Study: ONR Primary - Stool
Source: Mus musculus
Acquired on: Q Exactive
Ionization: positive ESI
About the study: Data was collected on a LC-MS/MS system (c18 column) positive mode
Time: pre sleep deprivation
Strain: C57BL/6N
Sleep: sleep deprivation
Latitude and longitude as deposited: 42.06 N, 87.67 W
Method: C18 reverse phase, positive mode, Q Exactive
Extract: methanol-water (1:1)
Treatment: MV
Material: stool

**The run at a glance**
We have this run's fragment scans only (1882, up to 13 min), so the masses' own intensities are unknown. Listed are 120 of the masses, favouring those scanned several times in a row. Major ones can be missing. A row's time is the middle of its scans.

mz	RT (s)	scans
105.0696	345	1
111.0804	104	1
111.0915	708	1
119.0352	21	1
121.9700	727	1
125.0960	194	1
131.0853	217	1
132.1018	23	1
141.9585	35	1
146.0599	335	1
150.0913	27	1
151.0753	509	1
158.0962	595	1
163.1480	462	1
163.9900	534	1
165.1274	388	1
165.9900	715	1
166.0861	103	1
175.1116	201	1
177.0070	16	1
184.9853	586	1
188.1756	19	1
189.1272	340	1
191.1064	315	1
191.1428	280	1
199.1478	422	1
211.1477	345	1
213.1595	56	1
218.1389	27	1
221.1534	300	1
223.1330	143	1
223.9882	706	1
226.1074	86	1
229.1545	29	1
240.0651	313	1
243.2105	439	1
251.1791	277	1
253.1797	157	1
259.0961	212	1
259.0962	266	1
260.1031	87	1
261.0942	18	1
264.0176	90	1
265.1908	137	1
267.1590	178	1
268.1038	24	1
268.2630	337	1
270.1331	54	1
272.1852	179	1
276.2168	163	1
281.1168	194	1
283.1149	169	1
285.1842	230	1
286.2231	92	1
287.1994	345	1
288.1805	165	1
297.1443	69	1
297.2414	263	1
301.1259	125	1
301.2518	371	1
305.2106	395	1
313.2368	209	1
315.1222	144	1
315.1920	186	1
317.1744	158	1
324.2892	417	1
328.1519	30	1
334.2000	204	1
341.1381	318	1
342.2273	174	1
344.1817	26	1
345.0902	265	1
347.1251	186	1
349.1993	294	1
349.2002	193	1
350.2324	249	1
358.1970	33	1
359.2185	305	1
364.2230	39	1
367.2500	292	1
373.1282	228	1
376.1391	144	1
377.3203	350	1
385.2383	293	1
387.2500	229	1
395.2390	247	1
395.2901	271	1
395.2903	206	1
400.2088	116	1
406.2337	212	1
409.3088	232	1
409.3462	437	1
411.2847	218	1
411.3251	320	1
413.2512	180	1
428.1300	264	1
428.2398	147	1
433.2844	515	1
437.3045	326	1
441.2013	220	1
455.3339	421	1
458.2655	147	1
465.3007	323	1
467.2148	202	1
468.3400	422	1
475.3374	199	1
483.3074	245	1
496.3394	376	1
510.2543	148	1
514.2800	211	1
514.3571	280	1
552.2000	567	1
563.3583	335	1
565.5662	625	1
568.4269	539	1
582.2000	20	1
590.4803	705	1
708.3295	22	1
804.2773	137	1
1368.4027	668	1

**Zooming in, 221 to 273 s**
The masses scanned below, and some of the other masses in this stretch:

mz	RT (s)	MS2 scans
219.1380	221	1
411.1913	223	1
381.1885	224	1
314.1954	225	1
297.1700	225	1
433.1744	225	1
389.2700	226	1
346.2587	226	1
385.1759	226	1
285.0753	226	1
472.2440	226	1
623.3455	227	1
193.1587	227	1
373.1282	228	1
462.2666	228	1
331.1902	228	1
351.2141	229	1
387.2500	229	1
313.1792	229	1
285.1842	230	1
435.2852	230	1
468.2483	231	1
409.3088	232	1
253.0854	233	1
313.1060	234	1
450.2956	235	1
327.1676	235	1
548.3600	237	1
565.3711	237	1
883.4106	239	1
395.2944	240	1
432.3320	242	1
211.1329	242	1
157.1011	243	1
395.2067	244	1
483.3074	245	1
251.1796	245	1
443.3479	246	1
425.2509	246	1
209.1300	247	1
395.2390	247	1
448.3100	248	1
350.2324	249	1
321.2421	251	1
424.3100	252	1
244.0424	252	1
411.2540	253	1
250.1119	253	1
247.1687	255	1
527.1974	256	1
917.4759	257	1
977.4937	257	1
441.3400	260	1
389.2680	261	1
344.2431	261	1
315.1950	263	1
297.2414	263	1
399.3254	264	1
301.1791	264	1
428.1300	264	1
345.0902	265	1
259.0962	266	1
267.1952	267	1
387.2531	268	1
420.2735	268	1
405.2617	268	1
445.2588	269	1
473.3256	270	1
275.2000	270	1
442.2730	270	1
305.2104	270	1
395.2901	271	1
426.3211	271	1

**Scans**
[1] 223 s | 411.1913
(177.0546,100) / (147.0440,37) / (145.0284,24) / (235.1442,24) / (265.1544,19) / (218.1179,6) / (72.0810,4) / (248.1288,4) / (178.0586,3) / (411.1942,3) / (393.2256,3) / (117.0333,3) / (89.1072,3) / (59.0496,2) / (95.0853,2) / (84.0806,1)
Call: Fragment formulas: 177.0546 C10H9O3+, 147.0440 C9H7O2+. [M+H]+ of C23H26N2O5, probably COc1cc(C=CC(=O)NCCCCNC(=O)C=Cc2ccc(O)cc2)ccc1O. Class: Cinnamic acids and derivatives.
Chance of each structure for C23H26N2O5 [M+H]+:
- COc1cc(C=CC(=O)NCCCCNC(=O)C=Cc2ccc(O)cc2)ccc1O, p=0.71
- Coumaroyl feruloylputrescine, COc1cc(C=CC(=O)N(CCCCN)C(=O)C=Cc2ccc(O)cc2)ccc1O, p=0.04
- not listed, p=0.25

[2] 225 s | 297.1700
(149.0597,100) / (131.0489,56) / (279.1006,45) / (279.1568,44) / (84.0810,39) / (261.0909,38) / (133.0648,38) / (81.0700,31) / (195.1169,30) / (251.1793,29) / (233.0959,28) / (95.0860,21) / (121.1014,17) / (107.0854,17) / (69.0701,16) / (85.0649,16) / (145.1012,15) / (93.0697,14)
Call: Low-mass fragments fit 121.1014 C9H13+, 107.0854 C8H11+, 95.0860 C7H11+, 84.0810 C5H10N+, 81.0700 C6H9+. Formula: undetermined. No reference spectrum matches.

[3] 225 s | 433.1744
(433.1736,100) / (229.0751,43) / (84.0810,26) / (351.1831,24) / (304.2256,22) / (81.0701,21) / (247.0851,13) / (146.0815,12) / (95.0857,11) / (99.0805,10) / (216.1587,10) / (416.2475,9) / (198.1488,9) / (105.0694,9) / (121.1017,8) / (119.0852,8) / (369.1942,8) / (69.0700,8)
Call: Comes out with scan 1, and the two masses fit one molecule, C23H26N2O5, as [M+H]+ there and [M+Na]+ here. [M+Na]+ of C23H26N2O5; best candidate, uncertain: COc1cc(C=CC(=O)NCCCCNC(=O)C=Cc2ccc(O)cc2)ccc1O. Another ion of the same compound would help confirm this.

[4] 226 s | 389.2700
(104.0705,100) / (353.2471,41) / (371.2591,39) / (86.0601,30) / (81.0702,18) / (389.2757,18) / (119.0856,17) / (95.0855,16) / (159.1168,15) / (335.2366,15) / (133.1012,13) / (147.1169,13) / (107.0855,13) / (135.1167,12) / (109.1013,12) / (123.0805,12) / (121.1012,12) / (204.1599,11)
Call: Precursor loses H2O to 371.2591. Fragments: 371.2591 C24H35O3+, 353.2471 C24H33O2+, 81.0702 C6H9+. Tentative composition C24H37O4+.

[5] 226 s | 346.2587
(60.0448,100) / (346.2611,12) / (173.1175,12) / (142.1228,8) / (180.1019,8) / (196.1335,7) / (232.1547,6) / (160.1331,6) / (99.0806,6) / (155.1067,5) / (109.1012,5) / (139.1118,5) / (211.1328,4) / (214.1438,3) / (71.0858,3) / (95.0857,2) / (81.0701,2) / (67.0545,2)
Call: Tentative composition C18H36NO5+. This scan alone may not settle the call.

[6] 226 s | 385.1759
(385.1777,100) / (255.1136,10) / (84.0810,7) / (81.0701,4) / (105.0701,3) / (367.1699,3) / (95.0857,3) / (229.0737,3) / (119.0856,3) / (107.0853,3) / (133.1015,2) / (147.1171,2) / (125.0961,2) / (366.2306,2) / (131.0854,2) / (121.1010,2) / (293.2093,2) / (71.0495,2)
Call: Tentative composition C21H25N2O5+. This scan alone may not settle the call.

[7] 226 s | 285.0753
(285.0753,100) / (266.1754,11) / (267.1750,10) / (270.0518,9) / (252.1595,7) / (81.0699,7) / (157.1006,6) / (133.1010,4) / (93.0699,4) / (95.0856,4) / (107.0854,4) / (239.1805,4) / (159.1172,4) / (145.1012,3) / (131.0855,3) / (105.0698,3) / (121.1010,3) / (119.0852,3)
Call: Low-mass fragments fit 145.1012 C11H13+, 131.0855 C10H11+, 95.0856 C7H11+, 93.0699 C7H9+, 81.0699 C6H9+. Formula: undetermined. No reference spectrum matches.

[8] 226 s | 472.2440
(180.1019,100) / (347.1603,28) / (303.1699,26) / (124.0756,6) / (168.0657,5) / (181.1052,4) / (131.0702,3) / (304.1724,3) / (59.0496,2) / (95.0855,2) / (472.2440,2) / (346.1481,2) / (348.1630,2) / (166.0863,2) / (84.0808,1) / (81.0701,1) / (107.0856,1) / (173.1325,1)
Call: Tentative composition C25H34N3O6+. Another ion of the same compound would help confirm this.

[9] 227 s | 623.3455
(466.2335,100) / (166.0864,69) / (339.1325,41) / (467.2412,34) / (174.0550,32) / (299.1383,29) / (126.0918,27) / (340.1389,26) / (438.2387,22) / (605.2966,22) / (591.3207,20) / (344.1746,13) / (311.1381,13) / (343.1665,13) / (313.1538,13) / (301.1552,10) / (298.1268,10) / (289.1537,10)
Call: Precursor loses CH4O to 591.3207. Low-mass fragments fit 166.0864 C9H12NO2+, 126.0918 C7H12NO+. Formula: undetermined. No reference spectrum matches.

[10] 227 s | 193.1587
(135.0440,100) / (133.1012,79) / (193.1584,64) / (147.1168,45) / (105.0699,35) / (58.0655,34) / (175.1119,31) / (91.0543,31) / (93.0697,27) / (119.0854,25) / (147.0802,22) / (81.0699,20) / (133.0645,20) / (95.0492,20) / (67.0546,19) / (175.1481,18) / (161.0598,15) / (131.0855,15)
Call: Precursor loses H2O to 175.1481, C2H6O to 147.1168. Low-mass fragments fit 147.1168 C11H15+, 133.1012 C10H13+, 105.0699 C8H9+, 93.0697 C7H9+, 91.0543 C7H7+. Formula: undetermined. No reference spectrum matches.

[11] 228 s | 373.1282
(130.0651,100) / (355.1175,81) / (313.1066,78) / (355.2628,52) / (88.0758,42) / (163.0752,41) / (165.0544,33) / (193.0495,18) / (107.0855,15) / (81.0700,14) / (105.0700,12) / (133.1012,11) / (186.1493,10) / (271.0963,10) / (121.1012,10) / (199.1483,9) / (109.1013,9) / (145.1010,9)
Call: Precursor loses H2O to 355.1175, C2H4O2 to 313.1066. Tentative composition C20H21O7+. This scan alone may not settle the call.

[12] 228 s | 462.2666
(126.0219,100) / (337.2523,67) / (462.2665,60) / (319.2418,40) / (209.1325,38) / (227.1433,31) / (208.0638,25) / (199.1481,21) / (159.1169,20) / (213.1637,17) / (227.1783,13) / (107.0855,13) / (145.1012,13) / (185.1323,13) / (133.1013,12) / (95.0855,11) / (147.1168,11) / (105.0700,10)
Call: Peaks explained: 337.2523 C24H33O+, 319.2418 C24H31+, 126.0219 C2H8NO3S+. Tentative composition C26H40NO4S+.

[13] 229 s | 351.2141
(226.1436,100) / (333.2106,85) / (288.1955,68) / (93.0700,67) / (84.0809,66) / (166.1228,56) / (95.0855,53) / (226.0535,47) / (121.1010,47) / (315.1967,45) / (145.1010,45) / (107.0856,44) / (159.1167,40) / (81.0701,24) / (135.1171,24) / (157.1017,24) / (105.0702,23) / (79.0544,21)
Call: Low-mass fragments fit 166.1228 C10H16NO+, 121.1010 C9H13+, 95.0855 C7H11+, 93.0700 C7H9+, 84.0809 C5H10N+. Formula: undetermined. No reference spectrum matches.

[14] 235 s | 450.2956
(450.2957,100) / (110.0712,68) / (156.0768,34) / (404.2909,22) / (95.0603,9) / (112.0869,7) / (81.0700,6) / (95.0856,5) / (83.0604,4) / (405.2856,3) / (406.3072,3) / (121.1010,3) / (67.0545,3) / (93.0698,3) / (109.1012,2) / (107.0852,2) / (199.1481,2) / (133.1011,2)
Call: Fragments: 404.2909 C23H38N3O3+, 156.0768 C6H10N3O2+, 110.0712 C5H8N3+, 95.0603 C5H7N2+. Level 3: related to the [M+H]+ ion of a known compound, CC12CCC(O)CC1CCC1C2C(O)CC2(C)C1CCC2(O)C(CO)NC(Cc1cnc[nH]1)C(=O)O, with -C3H4O (-56.0262 Da). That gives C24H39N3O5 ([M+H]+). The scaffold is a hypothesis.

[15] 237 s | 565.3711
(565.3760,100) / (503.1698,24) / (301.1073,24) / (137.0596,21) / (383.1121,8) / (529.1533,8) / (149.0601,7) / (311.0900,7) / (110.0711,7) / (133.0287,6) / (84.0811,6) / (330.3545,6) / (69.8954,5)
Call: Low-mass fragments fit 110.0711 C5H8N3+, 84.0811 C5H10N+. Formula: undetermined. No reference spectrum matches.

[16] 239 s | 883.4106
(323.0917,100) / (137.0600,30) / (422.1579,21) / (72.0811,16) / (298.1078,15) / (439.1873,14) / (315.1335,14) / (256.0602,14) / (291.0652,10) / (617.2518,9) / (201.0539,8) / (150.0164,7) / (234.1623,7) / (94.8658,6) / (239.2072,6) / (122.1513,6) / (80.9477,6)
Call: Low-mass fragments fit 137.0600 C8H9O2+, 72.0811 C4H10N+. Formula: undetermined. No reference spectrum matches.

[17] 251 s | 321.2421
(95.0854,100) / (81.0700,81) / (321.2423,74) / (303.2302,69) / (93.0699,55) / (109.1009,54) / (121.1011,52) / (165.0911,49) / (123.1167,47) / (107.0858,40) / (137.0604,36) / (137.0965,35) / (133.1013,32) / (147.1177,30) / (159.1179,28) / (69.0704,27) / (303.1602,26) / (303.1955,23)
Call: Peaks explained: 165.0911 C10H13O2+, 121.1011 C9H13+, 109.1009 C8H13+, 95.0854 C7H11+, 93.0699 C7H9+, 81.0700 C6H9+. Ion formula C20H33O3+; adduct and structure open.

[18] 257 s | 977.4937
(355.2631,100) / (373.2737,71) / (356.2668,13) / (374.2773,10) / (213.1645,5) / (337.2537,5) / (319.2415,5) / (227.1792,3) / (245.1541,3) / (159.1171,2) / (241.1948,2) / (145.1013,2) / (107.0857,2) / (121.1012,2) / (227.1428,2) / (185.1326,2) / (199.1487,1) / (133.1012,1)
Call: Peaks explained: 373.2737 C24H37O3+, 355.2631 C24H35O2+. Ion formula C48H81O16S2+; adduct and structure open. Class: Steroids and steroid derivatives.
Chance of each structure for C24H40O8S [2M+H]+:
- Cholic acid 3-sulfate, CC(CCC(=O)O)C1CCC2C3C(O)CC4CC(OS(=O)(=O)O)CCC4(C)C3CC(O)C12C, p=0.13
- not listed, p=0.87

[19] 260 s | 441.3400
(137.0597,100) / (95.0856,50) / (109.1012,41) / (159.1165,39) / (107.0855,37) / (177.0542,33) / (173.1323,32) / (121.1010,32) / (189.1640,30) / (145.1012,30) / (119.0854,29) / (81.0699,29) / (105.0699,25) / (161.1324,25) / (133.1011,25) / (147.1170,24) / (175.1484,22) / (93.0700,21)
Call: Low-mass fragments fit 173.1323 C13H17+, 159.1165 C12H15+, 109.1012 C8H13+, 107.0855 C8H11+, 95.0856 C7H11+. Formula: undetermined. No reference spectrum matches.

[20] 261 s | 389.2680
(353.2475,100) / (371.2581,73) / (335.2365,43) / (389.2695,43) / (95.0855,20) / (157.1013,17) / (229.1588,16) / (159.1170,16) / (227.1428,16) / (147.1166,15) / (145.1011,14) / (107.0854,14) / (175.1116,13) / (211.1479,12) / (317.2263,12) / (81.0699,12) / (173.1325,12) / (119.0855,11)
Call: [M+H-2H2O]+ of 3alpha,6beta,7beta,12alpha-Tetrahydroxy-5beta-cholan-24-oic Acid (C24H40O6); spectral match. CC(CCC(=O)O)C1CCC2C3C(O)C(O)C4CC(O)CCC4(C)C3CC(O)C12C

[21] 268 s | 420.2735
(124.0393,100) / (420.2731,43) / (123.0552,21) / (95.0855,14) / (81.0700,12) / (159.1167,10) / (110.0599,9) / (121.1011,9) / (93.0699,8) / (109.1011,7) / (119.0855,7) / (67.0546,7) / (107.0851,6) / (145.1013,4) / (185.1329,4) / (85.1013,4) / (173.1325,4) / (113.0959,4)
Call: Ranked ion formulas (unconfirmed): C24H38NO5+, score 0.88. Assuming C24H38NO5+: assigned ions: 159.1167 C12H15+, 95.0855 C7H11+, 81.0700 C6H9+. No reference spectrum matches.

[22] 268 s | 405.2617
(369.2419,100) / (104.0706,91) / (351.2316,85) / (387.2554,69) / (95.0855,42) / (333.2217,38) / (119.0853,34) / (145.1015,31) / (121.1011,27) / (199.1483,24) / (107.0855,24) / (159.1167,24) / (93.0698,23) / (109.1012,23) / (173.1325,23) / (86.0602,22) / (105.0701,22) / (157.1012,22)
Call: Precursor loses 2 H2O to 369.2419, 3 H2O to 351.2316. Low-mass fragments fit 145.1015 C11H13+, 121.1011 C9H13+, 119.0853 C9H11+, 104.0706 C4H10NO2+, 95.0855 C7H11+. Formula: undetermined. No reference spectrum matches.

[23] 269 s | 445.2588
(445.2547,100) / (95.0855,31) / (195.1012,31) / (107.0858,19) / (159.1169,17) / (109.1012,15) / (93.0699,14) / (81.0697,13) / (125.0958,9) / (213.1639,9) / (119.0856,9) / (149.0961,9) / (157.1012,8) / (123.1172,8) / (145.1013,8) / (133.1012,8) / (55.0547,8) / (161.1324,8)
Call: Low-mass fragments fit 159.1169 C12H15+, 109.1012 C8H13+, 107.0858 C8H11+, 95.0855 C7H11+, 93.0699 C7H9+. Formula: undetermined. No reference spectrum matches.

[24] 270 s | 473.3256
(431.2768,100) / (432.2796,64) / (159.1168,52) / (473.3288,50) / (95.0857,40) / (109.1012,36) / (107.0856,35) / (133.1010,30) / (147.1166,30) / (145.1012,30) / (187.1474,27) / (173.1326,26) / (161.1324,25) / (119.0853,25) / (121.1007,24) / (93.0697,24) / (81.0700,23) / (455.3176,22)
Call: Fragment formulas: 159.1168 C12H15+, 109.1012 C8H13+, 107.0856 C8H11+, 95.0857 C7H11+. Likely formula C29H44O5 ([M+H]+, ion C29H45O5+).

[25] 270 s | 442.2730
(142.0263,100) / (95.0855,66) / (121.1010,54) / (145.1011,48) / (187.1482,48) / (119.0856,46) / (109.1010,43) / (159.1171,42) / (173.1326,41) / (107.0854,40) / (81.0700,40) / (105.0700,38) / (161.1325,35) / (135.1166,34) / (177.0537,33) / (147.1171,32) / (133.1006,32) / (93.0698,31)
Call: Low-mass fragments fit 145.1011 C11H13+, 121.1010 C9H13+, 119.0856 C9H11+, 109.1010 C8H13+, 95.0855 C7H11+. Ranked ion formulas (unconfirmed): C22H40N3O4S+, score 0.37. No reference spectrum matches.

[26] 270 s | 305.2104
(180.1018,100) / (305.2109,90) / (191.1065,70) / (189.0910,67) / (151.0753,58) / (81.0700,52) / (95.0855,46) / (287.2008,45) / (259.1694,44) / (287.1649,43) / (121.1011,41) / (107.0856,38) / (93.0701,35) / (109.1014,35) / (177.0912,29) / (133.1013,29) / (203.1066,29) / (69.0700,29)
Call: Precursor loses H2O to 287.2008, C2H6O to 259.1694. Peaks explained: 191.1065 C12H15O2+, 189.0910 C12H13O2+, 151.0753 C9H11O2+, 81.0700 C6H9+. Tentative composition C19H29O3+.

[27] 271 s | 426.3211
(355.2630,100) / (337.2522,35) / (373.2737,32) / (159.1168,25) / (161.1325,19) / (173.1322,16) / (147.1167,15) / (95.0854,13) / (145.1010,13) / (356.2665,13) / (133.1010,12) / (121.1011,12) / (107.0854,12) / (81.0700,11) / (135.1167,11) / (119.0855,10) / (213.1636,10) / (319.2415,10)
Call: [M+NH4]+ of C24H40O5, probably Muricholic acid, CC(CCC(=O)O)C1CCC2C3C(O)C(O)C4CC(O)CCC4(C)C3CCC12C. Class: Steroids and steroid derivatives.
Chance of each structure for C24H40O5 [M+NH4]+:
- Muricholic acid, CC(CCC(=O)O)C1CCC2C3C(O)C(O)C4CC(O)CCC4(C)C3CCC12C, p=0.73
- CC(CCC(=O)O)C1CCC2C3C(O)CC4CC(O)CCC4(C)C3C(O)CC12C, p=0.05
- not listed, p=0.22

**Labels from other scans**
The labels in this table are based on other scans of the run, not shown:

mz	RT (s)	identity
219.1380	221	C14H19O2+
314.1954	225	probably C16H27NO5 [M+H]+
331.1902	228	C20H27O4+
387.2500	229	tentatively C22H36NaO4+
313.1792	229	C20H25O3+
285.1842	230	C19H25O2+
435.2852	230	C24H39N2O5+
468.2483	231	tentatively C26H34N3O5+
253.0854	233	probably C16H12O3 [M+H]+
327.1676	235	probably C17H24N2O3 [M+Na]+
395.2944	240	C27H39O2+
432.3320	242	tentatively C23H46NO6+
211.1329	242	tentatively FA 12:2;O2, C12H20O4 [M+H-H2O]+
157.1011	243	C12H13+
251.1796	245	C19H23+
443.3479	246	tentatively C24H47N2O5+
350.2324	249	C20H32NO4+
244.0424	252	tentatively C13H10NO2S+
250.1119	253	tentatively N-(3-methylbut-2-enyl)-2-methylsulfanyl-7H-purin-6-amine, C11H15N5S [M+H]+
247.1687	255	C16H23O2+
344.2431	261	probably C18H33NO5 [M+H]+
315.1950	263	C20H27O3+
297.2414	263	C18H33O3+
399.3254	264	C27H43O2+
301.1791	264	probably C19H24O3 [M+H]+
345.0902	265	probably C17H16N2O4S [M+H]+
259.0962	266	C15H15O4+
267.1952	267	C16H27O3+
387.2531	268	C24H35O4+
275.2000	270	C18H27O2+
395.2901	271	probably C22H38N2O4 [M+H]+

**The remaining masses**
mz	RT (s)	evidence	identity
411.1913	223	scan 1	likely COc1cc(C=CC(=O)NCCCCNC(=O)C=Cc2ccc(O)cc2)ccc1O, C23H26N2O5 [M+H]+
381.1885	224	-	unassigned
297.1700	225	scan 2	unassigned
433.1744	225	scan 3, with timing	probably [M+Na]+ of the molecule that gives 411.1913 (C23H26N2O5)
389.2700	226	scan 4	tentatively C24H37O4+
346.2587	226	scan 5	tentatively C18H36NO5+
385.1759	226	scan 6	tentatively C21H25N2O5+
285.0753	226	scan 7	unassigned
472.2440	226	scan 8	tentatively C25H34N3O6+
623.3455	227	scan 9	unassigned
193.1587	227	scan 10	unassigned
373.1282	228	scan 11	tentatively C20H21O7+
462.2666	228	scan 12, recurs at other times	tentatively C26H40NO4S+ (perhaps background, or a peak's tail)
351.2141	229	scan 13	unassigned
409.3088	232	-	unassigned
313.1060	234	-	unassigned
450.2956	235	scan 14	probably C24H39N3O5 [M+H]+
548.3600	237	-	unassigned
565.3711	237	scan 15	unassigned
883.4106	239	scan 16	unassigned
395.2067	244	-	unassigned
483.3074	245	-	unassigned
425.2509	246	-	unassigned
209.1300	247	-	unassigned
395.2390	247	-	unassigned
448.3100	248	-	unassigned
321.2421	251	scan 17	C20H33O3+
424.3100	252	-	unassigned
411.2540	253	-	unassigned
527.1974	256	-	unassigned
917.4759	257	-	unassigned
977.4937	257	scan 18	C48H81O16S2+
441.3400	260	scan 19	unassigned
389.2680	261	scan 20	putatively 3alpha,6beta,7beta,12alpha-Tetrahydroxy-5beta-cholan-24-oic Acid, C24H40O6 [M+H-2H2O]+
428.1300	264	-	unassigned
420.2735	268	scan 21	unassigned
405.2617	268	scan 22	unassigned
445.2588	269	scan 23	unassigned
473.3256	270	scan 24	probably C29H44O5 [M+H]+
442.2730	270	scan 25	unassigned
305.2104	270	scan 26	tentatively C19H29O3+
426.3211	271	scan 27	likely Muricholic acid, C24H40O5 [M+NH4]+

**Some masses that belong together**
- At 223 s, 2 masses probably come from one molecule, likely COc1cc(C=CC(=O)NCCCCNC(=O)C=Cc2ccc(O)cc2)ccc1O (C23H26N2O5): 411.1913 [M+H]+ and 433.1744 [M+Na]+.